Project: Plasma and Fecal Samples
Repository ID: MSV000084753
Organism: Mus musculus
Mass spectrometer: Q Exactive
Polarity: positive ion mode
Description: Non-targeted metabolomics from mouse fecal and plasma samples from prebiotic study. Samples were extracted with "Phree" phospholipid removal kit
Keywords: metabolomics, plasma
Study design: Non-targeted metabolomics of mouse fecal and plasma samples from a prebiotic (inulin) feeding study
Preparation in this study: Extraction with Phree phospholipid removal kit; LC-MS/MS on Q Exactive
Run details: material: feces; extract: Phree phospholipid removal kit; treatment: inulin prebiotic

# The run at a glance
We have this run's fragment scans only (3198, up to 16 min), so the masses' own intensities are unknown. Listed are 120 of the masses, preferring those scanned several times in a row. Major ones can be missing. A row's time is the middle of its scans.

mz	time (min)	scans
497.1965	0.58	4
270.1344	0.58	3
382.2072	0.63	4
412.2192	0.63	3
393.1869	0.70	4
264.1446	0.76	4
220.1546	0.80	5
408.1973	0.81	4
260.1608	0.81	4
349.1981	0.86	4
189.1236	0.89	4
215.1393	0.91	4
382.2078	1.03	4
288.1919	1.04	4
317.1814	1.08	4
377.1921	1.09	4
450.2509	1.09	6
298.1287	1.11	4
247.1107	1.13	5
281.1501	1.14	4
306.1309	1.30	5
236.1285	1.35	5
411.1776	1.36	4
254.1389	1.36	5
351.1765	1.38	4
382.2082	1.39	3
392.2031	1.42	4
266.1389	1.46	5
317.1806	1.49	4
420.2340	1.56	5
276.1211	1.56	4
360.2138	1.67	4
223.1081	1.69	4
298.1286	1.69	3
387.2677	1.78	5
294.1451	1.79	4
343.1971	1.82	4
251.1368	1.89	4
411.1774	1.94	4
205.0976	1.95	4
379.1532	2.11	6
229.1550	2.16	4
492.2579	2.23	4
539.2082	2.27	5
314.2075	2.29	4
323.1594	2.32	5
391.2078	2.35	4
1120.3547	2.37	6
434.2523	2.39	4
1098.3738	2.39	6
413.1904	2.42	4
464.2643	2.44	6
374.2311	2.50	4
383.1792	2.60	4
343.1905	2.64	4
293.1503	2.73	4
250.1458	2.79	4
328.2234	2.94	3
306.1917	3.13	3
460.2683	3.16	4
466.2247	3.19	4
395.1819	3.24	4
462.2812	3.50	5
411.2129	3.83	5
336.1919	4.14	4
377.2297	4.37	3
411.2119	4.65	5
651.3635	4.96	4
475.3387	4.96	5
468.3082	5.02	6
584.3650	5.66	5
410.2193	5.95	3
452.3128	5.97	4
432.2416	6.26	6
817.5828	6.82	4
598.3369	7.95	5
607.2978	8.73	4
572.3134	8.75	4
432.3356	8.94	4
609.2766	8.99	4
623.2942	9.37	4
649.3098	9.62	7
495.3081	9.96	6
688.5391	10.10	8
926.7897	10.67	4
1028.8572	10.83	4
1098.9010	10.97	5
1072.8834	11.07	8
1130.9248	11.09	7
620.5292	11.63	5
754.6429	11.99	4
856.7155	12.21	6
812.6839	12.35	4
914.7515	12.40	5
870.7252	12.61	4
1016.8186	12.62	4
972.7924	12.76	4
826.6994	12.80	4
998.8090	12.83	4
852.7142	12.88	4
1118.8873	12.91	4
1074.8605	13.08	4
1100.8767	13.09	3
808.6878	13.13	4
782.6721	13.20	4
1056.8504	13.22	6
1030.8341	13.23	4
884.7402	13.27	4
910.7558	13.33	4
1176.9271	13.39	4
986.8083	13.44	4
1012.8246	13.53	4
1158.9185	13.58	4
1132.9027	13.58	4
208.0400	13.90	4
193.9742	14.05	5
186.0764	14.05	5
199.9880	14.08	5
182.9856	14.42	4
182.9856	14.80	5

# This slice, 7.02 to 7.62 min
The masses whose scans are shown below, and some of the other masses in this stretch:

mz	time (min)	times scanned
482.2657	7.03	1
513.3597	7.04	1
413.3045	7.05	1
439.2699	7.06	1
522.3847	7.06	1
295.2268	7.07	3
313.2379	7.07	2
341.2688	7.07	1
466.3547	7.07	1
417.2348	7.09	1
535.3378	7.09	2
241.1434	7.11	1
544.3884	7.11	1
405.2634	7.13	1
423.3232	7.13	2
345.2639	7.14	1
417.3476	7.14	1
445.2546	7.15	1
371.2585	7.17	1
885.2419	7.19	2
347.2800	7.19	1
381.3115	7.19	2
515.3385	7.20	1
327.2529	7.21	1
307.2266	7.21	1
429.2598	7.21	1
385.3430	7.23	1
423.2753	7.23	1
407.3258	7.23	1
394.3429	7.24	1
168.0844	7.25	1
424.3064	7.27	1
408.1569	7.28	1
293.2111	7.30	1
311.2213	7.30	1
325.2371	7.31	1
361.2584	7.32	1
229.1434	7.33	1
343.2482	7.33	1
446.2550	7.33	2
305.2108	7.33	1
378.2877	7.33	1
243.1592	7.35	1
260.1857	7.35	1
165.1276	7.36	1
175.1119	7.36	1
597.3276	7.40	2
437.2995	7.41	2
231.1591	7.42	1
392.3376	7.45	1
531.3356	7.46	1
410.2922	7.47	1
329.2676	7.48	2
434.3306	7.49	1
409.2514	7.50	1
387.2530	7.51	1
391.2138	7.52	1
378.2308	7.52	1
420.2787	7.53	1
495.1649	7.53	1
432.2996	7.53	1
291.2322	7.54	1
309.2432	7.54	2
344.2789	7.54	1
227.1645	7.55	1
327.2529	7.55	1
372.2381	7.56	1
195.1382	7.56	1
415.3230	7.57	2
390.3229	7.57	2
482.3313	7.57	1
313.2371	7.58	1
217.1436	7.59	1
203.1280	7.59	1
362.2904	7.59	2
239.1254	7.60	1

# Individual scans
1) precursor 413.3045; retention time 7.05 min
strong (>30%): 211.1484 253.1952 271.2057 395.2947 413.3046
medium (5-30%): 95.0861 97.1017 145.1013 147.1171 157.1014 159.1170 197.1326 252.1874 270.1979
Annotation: Composition C27H41O3+; not identified further. Class: Steroids and steroid derivatives. May be an in-source fragment.
Annotated peaks:
413.3046 C27H41O3+ (precursor)
395.2947 C27H39O2+ loss of H2O
271.2057 C19H27O+
270.1979 C19H26O+•
253.1952 C19H25+
252.1874 C19H24+•
211.1484 C16H19+
197.1326 C15H17+
159.1170 C12H15+
157.1014 C12H13+
147.1171 C11H15+
145.1013 C11H13+
97.1017 C7H13+
95.0861 C7H11+

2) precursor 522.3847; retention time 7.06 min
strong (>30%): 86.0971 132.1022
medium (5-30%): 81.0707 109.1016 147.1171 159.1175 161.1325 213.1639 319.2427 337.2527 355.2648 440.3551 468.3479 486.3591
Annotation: Small ions: 161.1325 C12H17+, 159.1175 C12H15+, 147.1171 C11H15+, 132.1022 C6H14NO2+, 109.1016 C8H13+, 86.0971 C5H12N+, 81.0707 C6H9+. Possible markers: 86.0971 (leucine or isoleucine immonium).

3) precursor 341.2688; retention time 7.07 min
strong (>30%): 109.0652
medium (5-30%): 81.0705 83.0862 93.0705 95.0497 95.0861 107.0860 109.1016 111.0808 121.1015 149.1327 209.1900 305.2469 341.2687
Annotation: Composition C20H37O4+; not identified further.
Annotated peaks:
341.2687 C20H37O4+ (precursor)
305.2469 C20H33O2+ loss of 2 H2O
209.1900 C14H25O+
149.1327 C11H17+
121.1015 C9H13+
111.0808 C7H11O+
109.1016 C8H13+
109.0652 C7H9O+
107.0860 C8H11+
95.0861 C7H11+
95.0497 C6H7O+
93.0705 C7H9+
83.0862 C6H11+
81.0705 C6H9+

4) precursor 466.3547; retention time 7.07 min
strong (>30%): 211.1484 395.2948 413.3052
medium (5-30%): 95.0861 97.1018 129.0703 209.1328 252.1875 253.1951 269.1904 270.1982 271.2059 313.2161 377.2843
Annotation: Composition C27H48NO5+; not identified further.
Annotated peaks:
413.3052 C27H41O3+ loss of 2 H2O + NH3
395.2948 C27H39O2+
377.2843 C27H37O+
253.1951 C19H25+
252.1875 C19H24+•
211.1484 C16H19+
209.1328 C16H17+
129.0703 C10H9+
97.1018 C7H13+
95.0861 C7H11+

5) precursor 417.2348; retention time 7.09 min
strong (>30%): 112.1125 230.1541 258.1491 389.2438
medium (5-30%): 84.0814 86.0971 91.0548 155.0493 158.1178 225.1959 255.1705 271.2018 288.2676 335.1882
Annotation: Formula candidates: C18H33N4O7+ 0.15. Small ions: 158.1178 C8H16NO2+, 112.1125 C7H14N+, 91.0548 C7H7+, 86.0971 C5H12N+, 84.0814 C5H10N+. Possible markers: 91.0548 (benzyl or tropylium), 86.0971 (leucine or isoleucine immonium).

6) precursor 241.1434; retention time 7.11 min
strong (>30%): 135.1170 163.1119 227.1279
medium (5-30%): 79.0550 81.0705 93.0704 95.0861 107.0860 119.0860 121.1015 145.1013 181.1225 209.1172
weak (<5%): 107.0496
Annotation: C13H21O4+; most likely C13H20O4 as [M+H]+. No structure assigned.
Annotated peaks:
227.1279 C12H19O4+ loss of CH2
209.1172 C12H17O3+ loss of CH4O
181.1225 C11H17O2+ loss of C2H4O2
163.1119 C11H15O+ loss of C2H6O3
145.1013 C11H13+
135.1170 C10H15+
121.1015 C9H13+
119.0860 C9H11+
107.0860 C8H11+
107.0496 C7H7O+
95.0861 C7H11+
93.0704 C7H9+
81.0705 C6H9+
79.0550 C6H7+

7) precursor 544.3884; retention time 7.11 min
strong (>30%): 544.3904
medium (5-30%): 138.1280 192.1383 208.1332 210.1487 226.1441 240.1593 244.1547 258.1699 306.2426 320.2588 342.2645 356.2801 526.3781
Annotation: Mass differences fit H2O to 526.3781. Small ions: 138.1280 C9H16N+.

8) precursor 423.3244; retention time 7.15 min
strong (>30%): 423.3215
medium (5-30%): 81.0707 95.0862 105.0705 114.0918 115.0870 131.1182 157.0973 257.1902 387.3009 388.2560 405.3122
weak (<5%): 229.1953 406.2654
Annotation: C24H43N2O4+; most likely C24H42N2O4 as [M+H]+. No structure assigned. This scan alone may not settle the call.
Annotated peaks:
423.3215 C24H43N2O4+ (precursor)
405.3122 C24H41N2O3+ loss of H2O
387.3009 C24H39N2O2+ loss of 2 H2O
229.1953 C17H25+
157.0973 C7H13N2O2+
131.1182 C6H15N2O+
115.0870 C5H11N2O+
114.0918 C6H12NO+
105.0705 C8H9+
95.0862 C7H11+
81.0707 C6H9+

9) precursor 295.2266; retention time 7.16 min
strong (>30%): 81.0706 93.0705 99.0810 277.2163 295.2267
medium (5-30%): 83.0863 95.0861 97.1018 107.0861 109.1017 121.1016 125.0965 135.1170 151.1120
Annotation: Composition C18H31O3+; not identified further.
Annotated peaks:
295.2267 C18H31O3+ (precursor)
277.2163 C18H29O2+ loss of H2O
151.1120 C10H15O+
135.1170 C10H15+
125.0965 C8H13O+
121.1016 C9H13+
109.1017 C8H13+
107.0861 C8H11+
99.0810 C6H11O+
97.1018 C7H13+
95.0861 C7H11+
93.0705 C7H9+
83.0863 C6H11+
81.0706 C6H9+

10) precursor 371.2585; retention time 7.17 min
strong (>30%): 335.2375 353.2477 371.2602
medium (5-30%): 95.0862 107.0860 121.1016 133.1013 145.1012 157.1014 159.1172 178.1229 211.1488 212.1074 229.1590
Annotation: Composition C24H35O3+; not identified further.
Annotated peaks:
371.2602 C24H35O3+ (precursor)
353.2477 C24H33O2+ loss of H2O
335.2375 C24H31O+ loss of 2 H2O
229.1590 C16H21O+
211.1488 C16H19+
159.1172 C12H15+
157.1014 C12H13+
145.1012 C11H13+
133.1013 C10H13+
121.1016 C9H13+
107.0860 C8H11+
95.0862 C7H11+

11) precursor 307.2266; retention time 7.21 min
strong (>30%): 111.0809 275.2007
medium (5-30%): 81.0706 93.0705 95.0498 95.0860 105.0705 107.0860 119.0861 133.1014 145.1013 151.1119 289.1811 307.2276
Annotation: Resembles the [M+H-2H2O]+ spectrum of FA 18:2;O3 (m/z 293.2111); the precursor differs by +CH2. That gives C19H31O3+. The link is tentative.
Annotated peaks:
307.2276 C19H31O3+ (precursor)
275.2007 C18H27O2+ loss of CH4O
151.1119 C10H15O+
145.1013 C11H13+
133.1014 C10H13+
119.0861 C9H11+
111.0809 C7H11O+
107.0860 C8H11+
105.0705 C8H9+
95.0860 C7H11+
95.0498 C6H7O+
93.0705 C7H9+
81.0706 C6H9+

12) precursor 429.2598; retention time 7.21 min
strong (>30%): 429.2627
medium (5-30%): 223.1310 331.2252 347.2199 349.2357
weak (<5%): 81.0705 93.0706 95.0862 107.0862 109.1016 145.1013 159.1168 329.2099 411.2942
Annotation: Ion formula probably C24H38NaO5+.
Structure candidates for C24H38O5 [M+Na]+, most likely first:
3-Dehydrocholic acid, CC(CCC(=O)O)C1CCC2C3C(O)CC4CC(=O)CCC4(C)C3CC(O)C12C (0.06)
3alpha,6beta,7beta-Trihydroxy-5beta-chol-22-en-24-oic Acid, CC(C=CC(=O)O)C1CCC2C3C(O)C(O)C4CC(O)CCC4(C)C3CCC12C (0.04)
other (0.90)
Annotated peaks:
429.2627 C24H38NaO5+ (precursor)
349.2357 C19H34NaO4+ loss of C5H4O
347.2199 C19H32NaO4+ loss of C5H6O
331.2252 C19H32NaO3+ loss of C5H6O2
329.2099 C19H30NaO3+
223.1310 C11H20NaO3+
159.1168 C12H15+
145.1013 C11H13+
109.1016 C8H13+
107.0862 C8H11+
95.0862 C7H11+
93.0706 C7H9+
81.0705 C6H9+

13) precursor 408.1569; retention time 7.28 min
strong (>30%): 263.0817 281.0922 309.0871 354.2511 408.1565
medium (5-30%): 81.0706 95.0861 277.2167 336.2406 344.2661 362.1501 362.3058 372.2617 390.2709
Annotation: Small ions: 95.0861 C7H11+, 81.0706 C6H9+.

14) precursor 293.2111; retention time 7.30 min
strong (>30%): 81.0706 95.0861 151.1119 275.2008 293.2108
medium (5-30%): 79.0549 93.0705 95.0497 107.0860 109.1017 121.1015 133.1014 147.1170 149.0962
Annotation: Composition C18H29O3+; not identified further. Class: Fatty Acyls.
Annotated peaks:
293.2108 C18H29O3+ (precursor)
275.2008 C18H27O2+ loss of H2O
151.1119 C10H15O+
149.0962 C10H13O+
147.1170 C11H15+
133.1014 C10H13+
121.1015 C9H13+
109.1017 C8H13+
107.0860 C8H11+
95.0861 C7H11+
95.0497 C6H7O+
93.0705 C7H9+
81.0706 C6H9+
79.0549 C6H7+

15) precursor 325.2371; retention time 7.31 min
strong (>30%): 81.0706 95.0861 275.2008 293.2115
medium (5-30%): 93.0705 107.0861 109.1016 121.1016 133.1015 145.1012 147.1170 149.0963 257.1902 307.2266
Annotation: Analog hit: FA 18:2;O3 | [M+H-H2O]+ | delta +14.0157 | +CH2. That gives C19H33O4+. Suggests one more CH2 (methylated form or homolog). The formula is firmer than the structure.
Annotated peaks:
307.2266 C19H31O3+ loss of H2O
293.2115 C18H29O3+ loss of CH4O
275.2008 C18H27O2+
257.1902 C18H25O+
149.0963 C10H13O+
147.1170 C11H15+
145.1012 C11H13+
133.1015 C10H13+
121.1016 C9H13+
109.1016 C8H13+
107.0861 C8H11+
95.0861 C7H11+
93.0705 C7H9+
81.0706 C6H9+

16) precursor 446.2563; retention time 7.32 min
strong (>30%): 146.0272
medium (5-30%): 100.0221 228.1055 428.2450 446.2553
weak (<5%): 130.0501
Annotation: Formula candidates: C22H40NO6S+ 0.63. Top candidate: [M+H]+ of C22H39NO6S. If C22H40NO6S+: fragments: 228.1055 C11H18NO2S+, 146.0272 C5H8NO2S+, 100.0221 C4H6NS+.

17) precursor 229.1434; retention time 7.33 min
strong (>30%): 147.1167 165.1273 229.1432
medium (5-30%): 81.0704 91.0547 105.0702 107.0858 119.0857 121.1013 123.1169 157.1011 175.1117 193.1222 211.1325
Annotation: [M+H]+ of C12H20O4. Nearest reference: FA 12:2;O2; the fit is partial.
Annotated peaks:
229.1432 C12H21O4+ (precursor)
193.1222 C12H17O2+ loss of 2 H2O
175.1117 C12H15O+ loss of 3 H2O
165.1273 C11H17O+ loss of CH2O2 + H2O
157.1011 C12H13+
147.1167 C11H15+
123.1169 C9H15+
121.1013 C9H13+
119.0857 C9H11+
107.0858 C8H11+
105.0702 C8H9+
91.0547 C7H7+
81.0704 C6H9+

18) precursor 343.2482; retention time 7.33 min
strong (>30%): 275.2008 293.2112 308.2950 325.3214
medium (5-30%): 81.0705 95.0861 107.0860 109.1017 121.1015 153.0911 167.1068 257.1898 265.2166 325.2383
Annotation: C19H35O5+; most likely C19H34O5 as [M+H]+. No structure assigned.
Structure candidates for C19H34O5 [M+H]+, most likely first:
13-Hydroxy-9-methoxy-10-oxo-11-octadecenoic acid, CCCCCC(O)C=CC(=O)C(CCCCCCCC(=O)O)OC (0.09)
other (0.91)
Annotated peaks:
325.2383 C19H33O4+ loss of H2O
293.2112 C18H29O3+
275.2008 C18H27O2+
265.2166 C17H29O2+ loss of C2H6O3
257.1898 C18H25O+
167.1068 C10H15O2+
153.0911 C9H13O2+
121.1015 C9H13+
109.1017 C8H13+
107.0860 C8H11+
95.0861 C7H11+
81.0705 C6H9+

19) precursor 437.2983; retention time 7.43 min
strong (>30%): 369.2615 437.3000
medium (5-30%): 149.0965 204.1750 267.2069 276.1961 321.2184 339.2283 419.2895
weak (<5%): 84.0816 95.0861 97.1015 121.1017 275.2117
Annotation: Small ions: 149.0965 C10H13O+.

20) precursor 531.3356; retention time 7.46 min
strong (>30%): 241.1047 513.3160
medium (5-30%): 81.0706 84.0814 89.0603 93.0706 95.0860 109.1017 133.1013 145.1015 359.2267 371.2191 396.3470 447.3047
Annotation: Small ions: 145.1015 C11H13+, 133.1013 C10H13+, 109.1017 C8H13+, 95.0860 C7H11+, 93.0706 C7H9+, 89.0603 C4H9O2+, 84.0814 C5H10N+, 81.0706 C6H9+. Possible markers: 89.0603 (polyethylene glycol unit), 84.0814 (lysine or pipecolate immonium).

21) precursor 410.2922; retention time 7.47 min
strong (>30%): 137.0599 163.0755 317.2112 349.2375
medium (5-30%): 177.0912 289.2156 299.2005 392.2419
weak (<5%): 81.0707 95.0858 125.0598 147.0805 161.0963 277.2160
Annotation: Formula candidates: C23H40NO5+ 0.43.

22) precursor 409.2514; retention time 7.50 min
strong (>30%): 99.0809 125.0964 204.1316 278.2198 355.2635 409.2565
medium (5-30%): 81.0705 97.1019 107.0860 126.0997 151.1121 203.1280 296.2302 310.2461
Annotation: Small ions: 151.1121 C10H15O+, 125.0964 C8H13O+, 107.0860 C8H11+, 99.0809 C6H11O+, 97.1019 C7H13+, 81.0705 C6H9+.

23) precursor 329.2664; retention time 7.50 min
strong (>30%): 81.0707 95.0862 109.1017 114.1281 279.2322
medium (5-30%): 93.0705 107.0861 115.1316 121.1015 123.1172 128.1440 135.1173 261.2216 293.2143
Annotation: Small ions: 128.1440 C8H18N+, 123.1172 C9H15+, 121.1015 C9H13+, 114.1281 C7H16N+, 109.1017 C8H13+, 107.0861 C8H11+, 95.0862 C7H11+, 93.0705 C7H9+, 81.0707 C6H9+.

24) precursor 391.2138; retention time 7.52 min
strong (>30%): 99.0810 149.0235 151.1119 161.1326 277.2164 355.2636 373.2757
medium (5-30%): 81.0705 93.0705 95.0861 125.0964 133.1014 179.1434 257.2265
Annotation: Small ions: 161.1326 C12H17+, 151.1119 C10H15O+, 133.1014 C10H13+, 125.0964 C8H13O+, 99.0810 C6H11O+, 95.0861 C7H11+, 93.0705 C7H9+, 81.0705 C6H9+.

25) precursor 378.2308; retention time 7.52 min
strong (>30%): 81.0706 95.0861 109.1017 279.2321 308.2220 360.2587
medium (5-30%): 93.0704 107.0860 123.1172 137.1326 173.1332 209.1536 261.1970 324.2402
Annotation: Ion formula probably C18H36NO5S+.
Annotated peaks:
308.2220 C18H30NO3+
279.2321 C18H31O2+
209.1536 C13H21O2+
173.1332 C13H17+
137.1326 C10H17+
123.1172 C9H15+
109.1017 C8H13+
107.0860 C8H11+
95.0861 C7H11+
93.0704 C7H9+
81.0706 C6H9+

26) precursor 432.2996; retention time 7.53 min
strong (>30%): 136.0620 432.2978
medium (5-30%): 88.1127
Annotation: C23H38N5O3+; most likely C23H37N5O3 as [M+H]+. No structure assigned.
Structure candidates for C23H37N5O3 [M+H]+, most likely first:
10-(6-aminopurin-9-yl)-8-oxooctadecanoic acid, CCCCCCCCC(CC(=O)CCCCCCC(=O)O)n1cnc2c(N)ncnc21 (0.06)
O=C(O)CCCCCCCCCCCCCCCCC(=O)Nc1ncnc2nc[nH]c12 (in silico) (0.06)
9-(6-aminopurin-9-yl)-8-oxooctadecanoic acid, CCCCCCCCCC(C(=O)CCCCCCC(=O)O)n1cnc2c(N)ncnc21 (0.03)
other (0.85)
Annotated peaks:
432.2978 C23H38N5O3+ (precursor)
136.0620 C5H6N5+
88.1127 C5H14N+

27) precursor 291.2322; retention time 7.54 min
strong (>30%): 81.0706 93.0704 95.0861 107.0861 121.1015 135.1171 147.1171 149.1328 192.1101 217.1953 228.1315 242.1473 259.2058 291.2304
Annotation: Mass differences fit CH4O to 259.2058. Small ions: 149.1328 C11H17+, 147.1171 C11H15+, 135.1171 C10H15+, 121.1015 C9H13+, 107.0861 C8H11+, 95.0861 C7H11+, 93.0704 C7H9+, 81.0706 C6H9+.

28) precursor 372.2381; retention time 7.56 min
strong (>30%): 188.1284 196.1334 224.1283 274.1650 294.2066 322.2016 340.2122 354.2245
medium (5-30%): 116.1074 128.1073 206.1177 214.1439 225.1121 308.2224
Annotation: C19H34NO6+; most likely C19H33NO6 as [M+H]+. No structure assigned.
Annotated peaks:
340.2122 C18H30NO5+ loss of CH4O
322.2016 C18H28NO4+
308.2224 C18H30NO3+ loss of CH2O2 + H2O
294.2066 C17H28NO3+ loss of C2H6O3
274.1650 C13H24NO5+ loss of C6H10O
225.1121 C12H17O4+
224.1283 C12H18NO3+
214.1439 C11H20NO3+
196.1334 C11H18NO2+
188.1284 C9H18NO3+
128.1073 C7H14NO+
116.1074 C6H14NO+

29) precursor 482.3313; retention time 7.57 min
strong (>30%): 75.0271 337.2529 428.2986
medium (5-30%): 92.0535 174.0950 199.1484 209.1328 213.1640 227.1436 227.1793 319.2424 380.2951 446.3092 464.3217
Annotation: Level 3: related to the [M+H]+ ion of Met-CA, CSCCC(NC(=O)CCC(C)C1CCC2C3C(O)CC4CC(O)CCC4(C)C3CC(O)C12C)C(=O)O, with -C2H2O2 (-58.0055 Da). Formula C27H47NO4S, [M+H]+. The link is tentative.
Annotated peaks:
446.3092 C27H44NO2S+ loss of 2 H2O
428.2986 C27H42NOS+ loss of 3 H2O
380.2951 C26H38NO+
337.2529 C24H33O+
319.2424 C24H31+
227.1793 C17H23+
227.1436 C16H19O+
213.1640 C16H21+
209.1328 C16H17+
199.1484 C15H19+
174.0950 C8H16NOS+
92.0535 C3H10NS+
75.0271 C3H7S+

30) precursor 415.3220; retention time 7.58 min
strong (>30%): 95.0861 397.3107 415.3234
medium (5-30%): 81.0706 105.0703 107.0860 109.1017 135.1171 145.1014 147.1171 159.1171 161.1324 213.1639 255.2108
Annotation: Composition C27H43O3+; not identified further.
Annotated peaks:
415.3234 C27H43O3+ (precursor)
397.3107 C27H41O2+ loss of H2O
255.2108 C19H27+
213.1639 C16H21+
161.1324 C12H17+
159.1171 C12H15+
147.1171 C11H15+
145.1014 C11H13+
135.1171 C10H15+
109.1017 C8H13+
107.0860 C8H11+
105.0703 C8H9+
95.0861 C7H11+
81.0706 C6H9+

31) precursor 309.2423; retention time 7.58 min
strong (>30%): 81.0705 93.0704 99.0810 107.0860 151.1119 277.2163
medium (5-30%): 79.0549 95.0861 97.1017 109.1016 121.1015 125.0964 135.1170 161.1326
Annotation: Composition C19H33O3+; not identified further. Class: Fatty Acyls.
Annotated peaks:
277.2163 C18H29O2+ loss of CH4O
161.1326 C12H17+
151.1119 C10H15O+
135.1170 C10H15+
125.0964 C8H13O+
121.1015 C9H13+
109.1016 C8H13+
107.0860 C8H11+
99.0810 C6H11O+
97.1017 C7H13+
95.0861 C7H11+
93.0704 C7H9+
81.0705 C6H9+
79.0549 C6H7+

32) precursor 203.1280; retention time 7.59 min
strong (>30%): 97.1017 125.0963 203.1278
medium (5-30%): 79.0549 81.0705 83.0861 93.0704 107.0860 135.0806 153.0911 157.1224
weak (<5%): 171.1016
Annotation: Composition C10H19O4+; not identified further. May be an in-source fragment.
Annotated peaks:
203.1278 C10H19O4+ (precursor)
157.1224 C9H17O2+ loss of CH2O2
153.0911 C9H13O2+
135.0806 C9H11O+
125.0963 C8H13O+ loss of C2H6O3
107.0860 C8H11+
97.1017 C7H13+
93.0704 C7H9+
83.0861 C6H11+
81.0705 C6H9+
79.0549 C6H7+

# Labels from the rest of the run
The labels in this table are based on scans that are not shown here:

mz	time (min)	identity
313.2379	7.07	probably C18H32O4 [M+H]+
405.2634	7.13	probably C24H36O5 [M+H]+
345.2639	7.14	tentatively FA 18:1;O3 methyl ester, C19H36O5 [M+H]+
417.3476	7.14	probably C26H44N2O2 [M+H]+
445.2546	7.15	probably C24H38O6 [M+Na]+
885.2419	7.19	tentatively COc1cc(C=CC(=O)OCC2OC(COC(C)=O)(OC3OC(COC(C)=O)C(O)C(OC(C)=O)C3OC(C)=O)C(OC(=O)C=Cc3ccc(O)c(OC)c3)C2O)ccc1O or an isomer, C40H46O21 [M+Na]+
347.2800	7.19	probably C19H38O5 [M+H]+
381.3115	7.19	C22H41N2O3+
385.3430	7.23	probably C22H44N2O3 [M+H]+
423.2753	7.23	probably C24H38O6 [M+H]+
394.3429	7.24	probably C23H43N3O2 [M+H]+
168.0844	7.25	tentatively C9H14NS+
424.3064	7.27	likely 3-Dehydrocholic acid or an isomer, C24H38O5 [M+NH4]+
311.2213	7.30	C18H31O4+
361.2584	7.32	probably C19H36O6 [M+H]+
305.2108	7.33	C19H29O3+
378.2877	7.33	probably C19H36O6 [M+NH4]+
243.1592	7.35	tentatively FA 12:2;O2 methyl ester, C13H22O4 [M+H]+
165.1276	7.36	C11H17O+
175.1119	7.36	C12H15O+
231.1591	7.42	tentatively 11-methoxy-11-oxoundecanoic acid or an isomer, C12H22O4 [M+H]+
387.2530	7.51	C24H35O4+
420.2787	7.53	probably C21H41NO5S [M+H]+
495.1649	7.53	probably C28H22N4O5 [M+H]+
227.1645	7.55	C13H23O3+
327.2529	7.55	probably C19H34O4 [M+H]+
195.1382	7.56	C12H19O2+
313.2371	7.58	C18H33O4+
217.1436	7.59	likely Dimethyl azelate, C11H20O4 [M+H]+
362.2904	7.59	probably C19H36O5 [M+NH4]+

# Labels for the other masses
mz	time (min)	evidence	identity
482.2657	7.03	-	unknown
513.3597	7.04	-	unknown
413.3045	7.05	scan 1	C27H41O3+
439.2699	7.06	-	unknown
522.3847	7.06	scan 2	unknown
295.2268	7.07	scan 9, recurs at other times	C18H31O3+ (perhaps background, or a peak's tail)
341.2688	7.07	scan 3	C20H37O4+
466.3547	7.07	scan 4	C27H48NO5+
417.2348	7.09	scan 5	unknown
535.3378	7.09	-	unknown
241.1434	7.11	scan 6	probably C13H20O4 [M+H]+
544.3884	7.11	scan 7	unknown
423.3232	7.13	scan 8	probably C24H42N2O4 [M+H]+
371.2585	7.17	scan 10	C24H35O3+
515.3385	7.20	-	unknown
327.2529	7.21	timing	probably [M+H-H2O]+ of the molecule that gives 345.2639 (tentatively FA 18:1;O3 methyl ester)
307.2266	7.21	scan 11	C19H31O3+
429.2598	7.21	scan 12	tentatively C24H38NaO5+
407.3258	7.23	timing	probably [M+Na]+ of the molecule that gives 385.3430 (C22H44N2O3)
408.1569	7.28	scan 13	unknown
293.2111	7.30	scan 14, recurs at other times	C18H29O3+ (perhaps background, or a peak's tail)
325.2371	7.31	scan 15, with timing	probably [M+H-2H2O]+ of the molecule that gives 361.2584 (C19H36O6)
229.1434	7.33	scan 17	tentatively FA 12:2;O2 or an isomer, C12H20O4 [M+H]+
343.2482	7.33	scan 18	probably C19H34O5 [M+H]+
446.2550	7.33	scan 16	unknown
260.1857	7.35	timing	probably [M+NH4]+ of the molecule that gives 243.1592 (tentatively FA 12:2;O2 methyl ester)
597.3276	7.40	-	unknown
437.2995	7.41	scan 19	unknown
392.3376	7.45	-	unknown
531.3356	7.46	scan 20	unknown
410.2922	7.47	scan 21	unknown
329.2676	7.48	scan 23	unknown
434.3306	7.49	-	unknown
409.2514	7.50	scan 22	unknown
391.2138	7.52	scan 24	unknown
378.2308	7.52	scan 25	tentatively C18H36NO5S+
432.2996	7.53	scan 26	probably C23H37N5O3 [M+H]+
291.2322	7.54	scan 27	unknown
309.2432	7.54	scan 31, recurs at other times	C19H33O3+ (perhaps background, or a peak's tail)
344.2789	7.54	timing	probably [M+NH4]+ of the molecule that gives 327.2529 (C19H34O4)
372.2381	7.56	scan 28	probably C19H33NO6 [M+H]+
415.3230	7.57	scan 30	C27H43O3+
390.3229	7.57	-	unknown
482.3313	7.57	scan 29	probably C27H47NO4S [M+H]+
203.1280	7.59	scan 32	C10H19O4+
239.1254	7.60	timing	probably [M+Na]+ of the molecule that gives 217.1436 (likely Dimethyl azelate)

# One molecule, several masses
- At 7.14 min, 2 masses probably come from one molecule, tentatively FA 18:1;O3 methyl ester (C19H36O5): 345.2639 [M+H]+ and 327.2529 [M+H-H2O]+.
- At 7.23 min, 2 masses probably come from one molecule, C22H44N2O3: 385.3430 [M+H]+ and 407.3258 [M+Na]+.
- At 7.32 min, 2 masses probably come from one molecule, C19H36O6: 361.2584 [M+H]+ and 325.2371 [M+H-2H2O]+.
- At 7.35 min, 2 masses probably come from one molecule, tentatively FA 12:2;O2 methyl ester (C13H22O4): 243.1592 [M+H]+ and 260.1857 [M+NH4]+.
- At 7.55 min, 2 masses probably come from one molecule, C19H34O4: 327.2529 [M+H]+ and 344.2789 [M+NH4]+.
- At 7.59 min, 2 masses probably come from one molecule, likely Dimethyl azelate (C11H20O4): 217.1436 [M+H]+ and 239.1254 [M+Na]+.